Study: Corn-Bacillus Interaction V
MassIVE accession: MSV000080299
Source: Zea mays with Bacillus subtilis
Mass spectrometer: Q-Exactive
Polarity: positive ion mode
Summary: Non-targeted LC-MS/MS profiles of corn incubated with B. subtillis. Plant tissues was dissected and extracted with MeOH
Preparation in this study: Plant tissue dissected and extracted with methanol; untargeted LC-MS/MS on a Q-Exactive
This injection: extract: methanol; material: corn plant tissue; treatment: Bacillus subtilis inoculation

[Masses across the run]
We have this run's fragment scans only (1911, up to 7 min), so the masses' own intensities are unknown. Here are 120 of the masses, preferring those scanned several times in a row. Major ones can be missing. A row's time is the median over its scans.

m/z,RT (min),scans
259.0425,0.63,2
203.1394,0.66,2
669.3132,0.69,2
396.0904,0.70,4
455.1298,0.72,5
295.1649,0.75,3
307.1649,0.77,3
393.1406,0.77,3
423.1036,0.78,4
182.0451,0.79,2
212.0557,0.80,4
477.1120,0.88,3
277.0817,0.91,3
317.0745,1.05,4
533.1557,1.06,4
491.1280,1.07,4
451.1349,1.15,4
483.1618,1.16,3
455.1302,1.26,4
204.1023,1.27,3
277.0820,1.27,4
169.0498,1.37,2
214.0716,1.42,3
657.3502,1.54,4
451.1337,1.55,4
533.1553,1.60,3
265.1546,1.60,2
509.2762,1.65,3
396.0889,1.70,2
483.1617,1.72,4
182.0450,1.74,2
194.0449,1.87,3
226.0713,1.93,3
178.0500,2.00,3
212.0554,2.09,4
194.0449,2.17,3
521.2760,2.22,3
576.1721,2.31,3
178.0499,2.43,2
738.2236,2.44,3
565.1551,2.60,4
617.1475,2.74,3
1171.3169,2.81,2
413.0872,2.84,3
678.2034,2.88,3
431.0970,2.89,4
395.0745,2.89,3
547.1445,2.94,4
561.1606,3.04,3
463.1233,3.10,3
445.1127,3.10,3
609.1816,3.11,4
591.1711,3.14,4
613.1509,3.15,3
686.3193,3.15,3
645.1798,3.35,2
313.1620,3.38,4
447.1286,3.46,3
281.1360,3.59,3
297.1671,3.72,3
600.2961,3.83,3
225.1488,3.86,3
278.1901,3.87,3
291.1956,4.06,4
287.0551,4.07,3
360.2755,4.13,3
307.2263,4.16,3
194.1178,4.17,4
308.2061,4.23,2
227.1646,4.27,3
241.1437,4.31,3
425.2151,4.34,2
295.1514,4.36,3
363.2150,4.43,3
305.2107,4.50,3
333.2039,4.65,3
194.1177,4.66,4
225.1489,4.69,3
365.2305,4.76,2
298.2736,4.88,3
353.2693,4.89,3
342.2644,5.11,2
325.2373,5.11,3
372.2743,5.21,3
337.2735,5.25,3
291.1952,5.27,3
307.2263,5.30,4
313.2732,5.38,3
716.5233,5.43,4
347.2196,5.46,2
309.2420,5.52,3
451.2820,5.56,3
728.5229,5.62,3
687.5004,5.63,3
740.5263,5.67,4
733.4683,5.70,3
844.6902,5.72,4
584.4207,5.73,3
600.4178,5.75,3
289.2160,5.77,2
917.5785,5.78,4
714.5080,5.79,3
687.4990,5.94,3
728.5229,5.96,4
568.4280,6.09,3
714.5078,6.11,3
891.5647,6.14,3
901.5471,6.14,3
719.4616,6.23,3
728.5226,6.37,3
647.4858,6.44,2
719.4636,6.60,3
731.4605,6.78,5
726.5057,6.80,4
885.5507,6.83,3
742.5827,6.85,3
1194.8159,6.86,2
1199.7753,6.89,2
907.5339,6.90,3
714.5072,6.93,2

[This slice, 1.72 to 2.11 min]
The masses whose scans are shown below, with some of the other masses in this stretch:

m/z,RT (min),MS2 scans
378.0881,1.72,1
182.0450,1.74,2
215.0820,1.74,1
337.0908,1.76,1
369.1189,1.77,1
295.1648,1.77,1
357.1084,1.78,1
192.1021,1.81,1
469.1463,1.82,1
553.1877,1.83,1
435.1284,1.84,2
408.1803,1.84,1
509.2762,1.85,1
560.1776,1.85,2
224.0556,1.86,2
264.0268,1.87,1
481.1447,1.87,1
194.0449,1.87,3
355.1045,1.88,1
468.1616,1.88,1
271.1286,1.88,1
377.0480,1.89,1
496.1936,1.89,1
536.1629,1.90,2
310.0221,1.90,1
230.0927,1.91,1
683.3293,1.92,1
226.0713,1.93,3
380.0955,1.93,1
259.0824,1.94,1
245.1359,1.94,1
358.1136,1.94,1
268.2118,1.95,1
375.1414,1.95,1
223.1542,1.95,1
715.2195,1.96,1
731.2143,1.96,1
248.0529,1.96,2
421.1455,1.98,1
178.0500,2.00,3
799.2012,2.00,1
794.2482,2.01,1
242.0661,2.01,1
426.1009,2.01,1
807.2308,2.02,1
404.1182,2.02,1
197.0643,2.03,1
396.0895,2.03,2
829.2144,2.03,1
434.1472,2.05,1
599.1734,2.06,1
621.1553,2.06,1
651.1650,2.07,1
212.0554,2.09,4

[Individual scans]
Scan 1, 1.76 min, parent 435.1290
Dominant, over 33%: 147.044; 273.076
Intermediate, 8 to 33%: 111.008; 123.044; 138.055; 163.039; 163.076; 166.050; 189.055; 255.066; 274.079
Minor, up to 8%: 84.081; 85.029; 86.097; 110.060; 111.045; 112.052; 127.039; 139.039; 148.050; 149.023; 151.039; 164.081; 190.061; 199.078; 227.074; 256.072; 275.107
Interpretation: Ion C21H23O10+, likely [M+H]+ of C21H22O10; structure open. (p = 0.87).
Peaks:
- m/z 111.008 C5H3O3+
- m/z 123.044 C7H7O2+
- m/z 127.039 C6H7O3+
- m/z 139.039 C7H7O3+
- m/z 147.044 C9H7O2+
- m/z 163.039 C9H7O3+
- m/z 163.076 C10H11O2+
- m/z 189.055 C11H9O3+
- m/z 255.066 C15H11O4+
- m/z 273.076 C15H13O5+

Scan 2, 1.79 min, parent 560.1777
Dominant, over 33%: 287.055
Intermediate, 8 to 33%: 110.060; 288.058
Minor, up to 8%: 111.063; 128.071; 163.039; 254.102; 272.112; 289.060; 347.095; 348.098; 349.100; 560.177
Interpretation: Small ions: 110.060 C6H8NO+. Tentative formulas, best first: C27H30NO12+ 0.52.

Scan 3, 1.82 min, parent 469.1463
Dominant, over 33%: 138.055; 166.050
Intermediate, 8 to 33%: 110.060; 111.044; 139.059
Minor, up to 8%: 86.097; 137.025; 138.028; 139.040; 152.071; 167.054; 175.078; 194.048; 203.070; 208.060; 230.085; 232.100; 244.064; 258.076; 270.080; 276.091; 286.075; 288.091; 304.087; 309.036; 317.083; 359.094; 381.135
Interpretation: Reads as metal adduct ion. (p = 0.52)

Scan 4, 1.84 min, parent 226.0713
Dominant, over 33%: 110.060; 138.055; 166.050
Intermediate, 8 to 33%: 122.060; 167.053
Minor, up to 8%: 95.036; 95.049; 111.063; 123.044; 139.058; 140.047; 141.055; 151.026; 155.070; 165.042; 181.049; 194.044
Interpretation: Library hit: HDMBOA; C10H11NO5; [M+H]+; N1(OC)C(=O)C(O)Oc2cc(OC)ccc21. Compound class: Organoheterocyclic compounds / Benzoxazines.
Peaks:
- m/z 110.060 C6H8NO+
- m/z 122.060 C7H8NO+
- m/z 138.055 C7H8NO2+ loss of C3H4O3
- m/z 155.070 C8H11O3+ loss of C2HNO2
- m/z 166.050 C8H8NO3+ loss of C2H4O2

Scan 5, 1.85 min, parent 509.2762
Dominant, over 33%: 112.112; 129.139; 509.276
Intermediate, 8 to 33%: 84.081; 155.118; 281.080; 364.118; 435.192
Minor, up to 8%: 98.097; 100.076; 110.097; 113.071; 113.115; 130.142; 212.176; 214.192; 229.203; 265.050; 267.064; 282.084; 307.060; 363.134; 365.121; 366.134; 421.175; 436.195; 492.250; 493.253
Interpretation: Ion C28H37N4O5+, likely [M+H]+ of C28H36N4O5; structure open. (p = 0.81).
Peaks:
- m/z 84.081 C5H10N+
- m/z 98.097 C6H12N+
- m/z 100.076 C5H10NO+
- m/z 110.097 C7H12N+
- m/z 112.112 C7H14N+
- m/z 113.071 C5H9N2O+
- m/z 129.139 C7H17N2+
- m/z 155.118 C8H15N2O+
- m/z 212.176 C11H22N3O+
- m/z 214.192 C11H24N3O+
- m/z 229.203 C11H25N4O+
- m/z 281.080 C17H13O4+
- m/z 307.060 C18H11O5+
- m/z 363.134 C21H19N2O4+
- m/z 364.118 C21H18NO5+
- m/z 366.134 C21H20NO5+
- m/z 421.175 C24H25N2O5+ loss of C4H12N2
- m/z 435.192 C25H27N2O5+ loss of C3H10N2
- m/z 492.250 C28H34N3O5+ loss of NH3
- m/z 509.276 precursor

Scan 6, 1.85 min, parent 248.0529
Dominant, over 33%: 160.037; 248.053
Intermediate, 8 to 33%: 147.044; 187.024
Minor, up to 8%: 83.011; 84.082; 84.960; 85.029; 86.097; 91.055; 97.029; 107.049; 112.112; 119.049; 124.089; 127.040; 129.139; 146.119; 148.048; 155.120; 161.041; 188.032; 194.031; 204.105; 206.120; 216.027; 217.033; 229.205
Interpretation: Appears at about the same time as scan 4, and the two masses fit one molecule, C10H11NO5, as [M+H]+ there and [M+Na]+ here. So this ion is probably C10H11NNaO5+.
Peaks:
- m/z 83.011 C2H4NaO2+
- m/z 107.049 C7H7O+
- m/z 119.049 C8H7O+
- m/z 147.044 C9H7O2+
- m/z 160.037 C7H7NNaO2+ loss of C3H4O3
- m/z 187.024 C8H6NNaO3+•
- m/z 188.032 C8H7NNaO3+ loss of C2H4O2
- m/z 216.027 C9H7NNaO4+ loss of CH4O
- m/z 248.053 precursor

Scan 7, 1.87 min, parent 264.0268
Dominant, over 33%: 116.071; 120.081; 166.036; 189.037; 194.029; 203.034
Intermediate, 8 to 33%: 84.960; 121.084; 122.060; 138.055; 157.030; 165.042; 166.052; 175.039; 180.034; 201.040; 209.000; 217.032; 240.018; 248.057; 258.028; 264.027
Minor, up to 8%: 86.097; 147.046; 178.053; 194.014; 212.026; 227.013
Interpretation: Comes out with scan 4, and together they fit one molecule, C10H11NO5, as [M+H]+ there and [M+K]+ here. The ion is then C10H11KNO5+.

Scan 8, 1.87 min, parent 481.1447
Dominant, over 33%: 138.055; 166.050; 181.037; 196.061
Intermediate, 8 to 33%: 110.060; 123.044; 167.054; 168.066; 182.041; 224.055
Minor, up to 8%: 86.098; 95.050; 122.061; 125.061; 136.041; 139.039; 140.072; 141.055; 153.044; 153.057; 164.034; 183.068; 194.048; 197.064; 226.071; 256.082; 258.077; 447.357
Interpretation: Small ions: 168.066 C8H10NO3+, 139.039 C7H7O3+, 138.055 C7H8NO2+, 123.044 C7H7O2+, 110.060 C6H8NO+.

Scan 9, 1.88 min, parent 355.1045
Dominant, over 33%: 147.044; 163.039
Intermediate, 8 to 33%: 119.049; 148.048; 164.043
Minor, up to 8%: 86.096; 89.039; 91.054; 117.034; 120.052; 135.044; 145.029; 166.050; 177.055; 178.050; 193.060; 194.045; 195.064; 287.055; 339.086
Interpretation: Tentative formulas, best first: C17H15N4O5+ 0.10.

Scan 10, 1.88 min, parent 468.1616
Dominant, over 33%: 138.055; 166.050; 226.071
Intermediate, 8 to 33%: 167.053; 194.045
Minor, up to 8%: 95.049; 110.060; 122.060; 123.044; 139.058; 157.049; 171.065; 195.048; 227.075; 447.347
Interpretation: Comes out with scan 4, and together they fit one molecule, C10H11NO5, as [M+H]+ there and [2M+NH4]+ here. Tentatively HDMBOA, COc1ccc2c(c1)OC(O)C(=O)N2OC (C10H11NO5, [2M+NH4]+). This ion alone may not settle the call. (p = 0.57).
Peaks:
- m/z 110.060 C6H8NO+
- m/z 138.055 C7H8NO2+
- m/z 166.050 C8H8NO3+
- m/z 171.065 C8H11O4+
- m/z 194.045 C9H8NO4+
- m/z 226.071 C10H12NO5+

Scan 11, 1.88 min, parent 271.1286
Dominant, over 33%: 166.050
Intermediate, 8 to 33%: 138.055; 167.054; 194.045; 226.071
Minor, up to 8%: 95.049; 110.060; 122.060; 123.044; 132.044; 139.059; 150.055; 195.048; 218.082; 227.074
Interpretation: Best ion formula, uncertain: C12H19N2O5+. (p = 0.52).
Peaks:
- m/z 110.060 C6H8NO+
- m/z 138.055 C7H8NO2+
- m/z 166.050 C8H8NO3+
- m/z 194.045 C9H8NO4+
- m/z 226.071 C10H12NO5+ loss of C2H7N
Structure candidates for C12H15NO5 [M+NH4]+, most likely first:
- CCOC1Oc2cc(OC)ccc2N(OC)C1=O (in silico): 0.11
- none of these: 0.89

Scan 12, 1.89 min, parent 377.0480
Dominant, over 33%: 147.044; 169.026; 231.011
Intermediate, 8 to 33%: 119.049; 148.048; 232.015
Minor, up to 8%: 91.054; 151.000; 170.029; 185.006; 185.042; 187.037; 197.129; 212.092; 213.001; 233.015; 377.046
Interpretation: Tentatively O=C(O)CC(O)(C(=O)O)C(OC(=O)C=Cc1ccc(O)cc1)C(=O)O (C15H14O10, [M+Na]+). (p = 0.61).
Peaks:
- m/z 119.049 C8H7O+
- m/z 147.044 C9H7O2+
- m/z 169.026 C9H6NaO2+
- m/z 231.011 C6H8NaO8+
- m/z 377.046 precursor
Structure candidates for C15H14O10 [M+Na]+, most likely first:
- O=C(O)CC(O)(C(=O)O)C(OC(=O)C=Cc1ccc(O)cc1)C(=O)O: 0.61
- none of these: 0.39

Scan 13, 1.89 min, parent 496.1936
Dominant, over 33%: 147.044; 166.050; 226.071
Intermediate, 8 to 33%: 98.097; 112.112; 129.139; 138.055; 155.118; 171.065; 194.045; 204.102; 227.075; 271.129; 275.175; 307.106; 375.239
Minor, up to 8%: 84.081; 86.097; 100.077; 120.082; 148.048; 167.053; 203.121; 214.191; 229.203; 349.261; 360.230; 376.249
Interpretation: Small ions: 155.118 C8H15N2O+, 138.055 C7H8NO2+, 129.139 C7H17N2+, 112.112 C7H14N+, 98.097 C6H12N+, 84.081 C5H10N+. Tentative formulas, best first: C22H30N3O10+ 0.09.

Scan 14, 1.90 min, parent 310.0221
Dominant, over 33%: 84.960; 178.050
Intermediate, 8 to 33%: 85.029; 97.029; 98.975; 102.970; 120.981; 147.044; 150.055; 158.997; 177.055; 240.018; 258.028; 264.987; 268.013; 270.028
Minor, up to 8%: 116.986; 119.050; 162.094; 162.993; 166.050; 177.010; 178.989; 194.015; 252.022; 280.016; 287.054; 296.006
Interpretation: Likely calcium adduct ion: CaC9H10N4O6+. (p = 0.51)

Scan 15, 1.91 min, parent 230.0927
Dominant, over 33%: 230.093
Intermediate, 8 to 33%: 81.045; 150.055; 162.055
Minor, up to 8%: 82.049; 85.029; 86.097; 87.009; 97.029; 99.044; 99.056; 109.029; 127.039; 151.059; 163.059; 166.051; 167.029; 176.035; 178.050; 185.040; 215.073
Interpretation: Best ion formula, uncertain: C12H12N3O2+. (p = 0.87).
Peaks:
- m/z 81.045 C4H5N2+
- m/z 85.029 C4H5O2+
- m/z 97.029 C5H5O2+
- m/z 99.044 C5H7O2+
- m/z 109.029 C6H5O2+
- m/z 150.055 C8H8NO2+ loss of C4H4N2
- m/z 162.055 C9H8NO2+ loss of C3H4N2
- m/z 230.093 precursor

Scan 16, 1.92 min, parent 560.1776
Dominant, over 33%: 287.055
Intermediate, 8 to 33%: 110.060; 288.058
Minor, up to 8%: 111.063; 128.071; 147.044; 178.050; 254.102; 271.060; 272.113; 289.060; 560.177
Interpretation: Small ions: 110.060 C6H8NO+. Tentative formulas, best first: C27H30NO12+ 0.59.

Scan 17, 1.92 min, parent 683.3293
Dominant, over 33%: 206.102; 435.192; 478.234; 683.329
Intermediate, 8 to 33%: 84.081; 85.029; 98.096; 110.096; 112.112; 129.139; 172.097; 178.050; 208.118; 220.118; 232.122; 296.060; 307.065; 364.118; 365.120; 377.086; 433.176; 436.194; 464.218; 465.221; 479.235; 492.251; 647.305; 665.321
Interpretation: Neutral losses: H2O to 665.321. Small ions: 172.097 C8H14NO3+, 129.139 C7H17N2+, 112.112 C7H14N+, 110.096 C7H12N+, 98.096 C6H12N+, 85.029 C4H5O2+, 84.081 C5H10N+. Tentative formulas, best first: C35H47N4O10+ 0.20.

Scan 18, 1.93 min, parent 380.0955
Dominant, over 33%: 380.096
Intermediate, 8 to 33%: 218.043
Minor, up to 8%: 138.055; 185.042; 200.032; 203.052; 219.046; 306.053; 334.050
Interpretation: [M+Na]+ of C15H19NO9; probably HMBOA + O-Hex, COc1ccc2c(c1)OC(OC1OC(CO)C(O)C(O)C1O)C(=O)N2 or a near isomer. (p = 0.70).
Peaks:
- m/z 185.042 C6H10NaO5+
- m/z 200.032 C9H7NNaO3+
- m/z 218.043 C9H9NNaO4+
- m/z 380.096 precursor

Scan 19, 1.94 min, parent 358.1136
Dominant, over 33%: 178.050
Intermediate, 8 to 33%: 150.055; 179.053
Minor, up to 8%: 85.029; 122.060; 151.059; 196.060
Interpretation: Comes out with scan 18, and together they fit one molecule, C15H19NO9, as [M+Na]+ there and [M+H]+ here. [M+H]+ of C15H19NO9; probably HMBOA + O-Hex, COc1ccc2c(c1)OC(OC1OC(CO)C(O)C(O)C1O)C(=O)N2 or a near isomer. (p = 0.75).
Peaks:
- m/z 150.055 C8H8NO2+
- m/z 178.050 C9H8NO3+
- m/z 196.060 C9H10NO4+

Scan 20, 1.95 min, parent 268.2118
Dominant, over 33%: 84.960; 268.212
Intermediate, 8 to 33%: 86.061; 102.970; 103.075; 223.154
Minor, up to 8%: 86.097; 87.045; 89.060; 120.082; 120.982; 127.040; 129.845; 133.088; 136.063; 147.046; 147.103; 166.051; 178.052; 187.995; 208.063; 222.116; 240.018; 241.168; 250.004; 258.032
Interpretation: Best ion formula, uncertain: C12H30NO5+. This scan alone may not settle the call.

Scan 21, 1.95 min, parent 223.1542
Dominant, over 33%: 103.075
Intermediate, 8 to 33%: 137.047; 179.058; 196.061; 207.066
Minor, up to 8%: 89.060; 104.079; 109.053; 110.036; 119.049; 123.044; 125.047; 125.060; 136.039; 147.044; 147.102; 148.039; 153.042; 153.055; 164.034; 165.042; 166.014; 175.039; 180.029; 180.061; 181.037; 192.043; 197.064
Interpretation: [M+H]+ of C10H22O5; probably Tetraglyme, COCCOCCOCCOCCOC or a near isomer. (p = 0.77).
Peaks:
- m/z 103.075 C5H11O2+
- m/z 125.060 C7H9O2+
- m/z 147.102 C7H15O3+ loss of C3H8O2
Structure candidates for C10H22O5 [M+H]+, most likely first:
- Tetraglyme, COCCOCCOCCOCCOC: 0.48
- none of these: 0.52

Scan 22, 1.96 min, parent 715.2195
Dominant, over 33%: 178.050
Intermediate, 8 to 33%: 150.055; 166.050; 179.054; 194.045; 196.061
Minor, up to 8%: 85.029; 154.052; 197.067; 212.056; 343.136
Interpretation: Best ion formula, uncertain: C30H39N2O18+. (p = 0.84).
Peaks:
- m/z 150.055 C8H8NO2+
- m/z 166.050 C8H8NO3+
- m/z 178.050 C9H8NO3+
- m/z 194.045 C9H8NO4+
- m/z 196.061 C9H10NO4+
- m/z 212.056 C9H10NO5+

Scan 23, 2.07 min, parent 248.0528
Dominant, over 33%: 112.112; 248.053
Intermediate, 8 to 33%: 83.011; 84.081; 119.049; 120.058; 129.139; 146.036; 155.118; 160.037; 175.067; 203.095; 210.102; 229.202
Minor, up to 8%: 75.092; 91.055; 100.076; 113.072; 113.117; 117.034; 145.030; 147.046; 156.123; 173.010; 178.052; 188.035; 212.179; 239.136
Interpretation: This mass peaks at the same time as that of scan 4, and the two masses fit one molecule, C10H11NO5, as [M+H]+ there and [M+Na]+ here. That would make the ion C10H11NNaO5+.

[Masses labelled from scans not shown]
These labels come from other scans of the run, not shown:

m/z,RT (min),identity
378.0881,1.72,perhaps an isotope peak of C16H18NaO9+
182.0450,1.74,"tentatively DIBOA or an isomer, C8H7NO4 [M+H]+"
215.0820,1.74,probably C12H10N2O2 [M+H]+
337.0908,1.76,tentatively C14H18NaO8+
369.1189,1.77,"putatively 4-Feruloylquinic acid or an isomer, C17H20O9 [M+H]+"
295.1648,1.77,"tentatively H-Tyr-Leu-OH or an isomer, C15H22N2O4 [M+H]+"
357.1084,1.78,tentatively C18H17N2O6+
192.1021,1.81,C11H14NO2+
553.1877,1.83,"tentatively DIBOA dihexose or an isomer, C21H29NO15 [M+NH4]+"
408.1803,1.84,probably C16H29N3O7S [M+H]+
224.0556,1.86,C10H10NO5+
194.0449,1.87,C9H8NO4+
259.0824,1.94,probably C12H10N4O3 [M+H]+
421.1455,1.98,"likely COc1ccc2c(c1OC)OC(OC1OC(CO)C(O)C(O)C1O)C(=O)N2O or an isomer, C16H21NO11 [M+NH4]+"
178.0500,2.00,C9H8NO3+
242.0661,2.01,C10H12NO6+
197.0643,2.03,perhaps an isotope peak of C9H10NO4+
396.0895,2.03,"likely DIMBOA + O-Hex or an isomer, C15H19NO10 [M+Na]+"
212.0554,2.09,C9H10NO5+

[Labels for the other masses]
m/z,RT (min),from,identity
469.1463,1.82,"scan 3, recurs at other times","probably a metal adduct ion (perhaps background, or a peak's tail)"
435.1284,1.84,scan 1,probably C21H22O10 [M+H]+
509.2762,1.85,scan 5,probably C28H36N4O5 [M+H]+
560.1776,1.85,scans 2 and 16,unknown
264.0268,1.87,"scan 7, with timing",probably [M+K]+ of the molecule that gives 226.0713 (putatively HDMBOA)
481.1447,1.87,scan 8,unknown
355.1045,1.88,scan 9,unknown
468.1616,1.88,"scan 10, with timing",probably [2M+NH4]+ of the molecule that gives 226.0713 (putatively HDMBOA)
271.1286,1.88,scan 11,tentatively C12H19N2O5+
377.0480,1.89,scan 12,"tentatively O=C(O)CC(O)(C(=O)O)C(OC(=O)C=Cc1ccc(O)cc1)C(=O)O, C15H14O10 [M+Na]+"
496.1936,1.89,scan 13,unknown
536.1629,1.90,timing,probably [M+H]+ of the molecule that gives 553.1877 (tentatively DIBOA dihexose or an isomer)
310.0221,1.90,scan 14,probably a calcium adduct ion
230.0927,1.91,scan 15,tentatively C12H12N3O2+
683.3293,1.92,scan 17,unknown
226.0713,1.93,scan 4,"putatively HDMBOA, C10H11NO5 [M+H]+"
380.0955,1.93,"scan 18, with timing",probably [M+Na]+ of the molecule that gives 358.1136 (likely HMBOA + O-Hex or an isomer)
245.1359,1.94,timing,"probably [M+Na]+ of the molecule that gives 223.1542 (likely Tetraglyme or an isomer), usually a lab contaminant"
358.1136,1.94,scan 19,"likely HMBOA + O-Hex or an isomer, C15H19NO9 [M+H]+"
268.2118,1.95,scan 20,tentatively C12H30NO5+
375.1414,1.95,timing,probably [M+NH4]+ of the molecule that gives 358.1136 (likely HMBOA + O-Hex or an isomer)
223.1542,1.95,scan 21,"likely Tetraglyme or an isomer, C10H22O5 [M+H]+, usually a lab contaminant"
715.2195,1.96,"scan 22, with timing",probably [2M+H]+ of the molecule that gives 358.1136 (likely HMBOA + O-Hex or an isomer)
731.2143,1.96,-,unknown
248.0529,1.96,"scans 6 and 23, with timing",probably [M+Na]+ of the molecule that gives 226.0713 (putatively HDMBOA)
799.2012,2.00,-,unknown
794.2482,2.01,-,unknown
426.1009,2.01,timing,probably [M+Na]+ of the molecule that gives 421.1455 (C16H21NO11)
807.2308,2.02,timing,probably [2M+H]+ of the molecule that gives 421.1455 (C16H21NO11)
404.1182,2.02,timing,probably [M+H]+ of the molecule that gives 421.1455 (C16H21NO11)
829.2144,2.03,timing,probably [2M+Na]+ of the molecule that gives 421.1455 (C16H21NO11)
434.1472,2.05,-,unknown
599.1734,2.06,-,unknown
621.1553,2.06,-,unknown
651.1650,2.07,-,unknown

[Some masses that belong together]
- At 1.83 min, 2 masses probably come from one molecule, tentatively DIBOA dihexose or an isomer (C21H29NO15): 553.1877 [M+NH4]+ and 536.1629 [M+H]+.
- At 1.93 min, 4 masses probably come from one molecule, putatively HDMBOA (C10H11NO5): 226.0713 [M+H]+, 248.0529 [M+Na]+, 264.0268 [M+K]+ and 468.1616 [2M+NH4]+.
- At 1.94 min, 4 masses probably come from one molecule, likely HMBOA + O-Hex or an isomer (C15H19NO9): 358.1136 [M+H]+, 380.0955 [M+Na]+, 375.1414 [M+NH4]+ and 715.2195 [2M+H]+.
- At 1.95 min, 2 masses probably come from one molecule, likely Tetraglyme or an isomer (C10H22O5), usually a lab contaminant: 223.1542 [M+H]+ and 245.1359 [M+Na]+.
- At 1.98 min, 5 masses probably come from one molecule, likely COc1ccc2c(c1OC)OC(OC1OC(CO)C(O)C(O)C1O)C(=O)N2O or an isomer (C16H21NO11): 421.1455 [M+NH4]+, 404.1182 [M+H]+, 426.1009 [M+Na]+, 807.2308 [2M+H]+ and 829.2144 [2M+Na]+.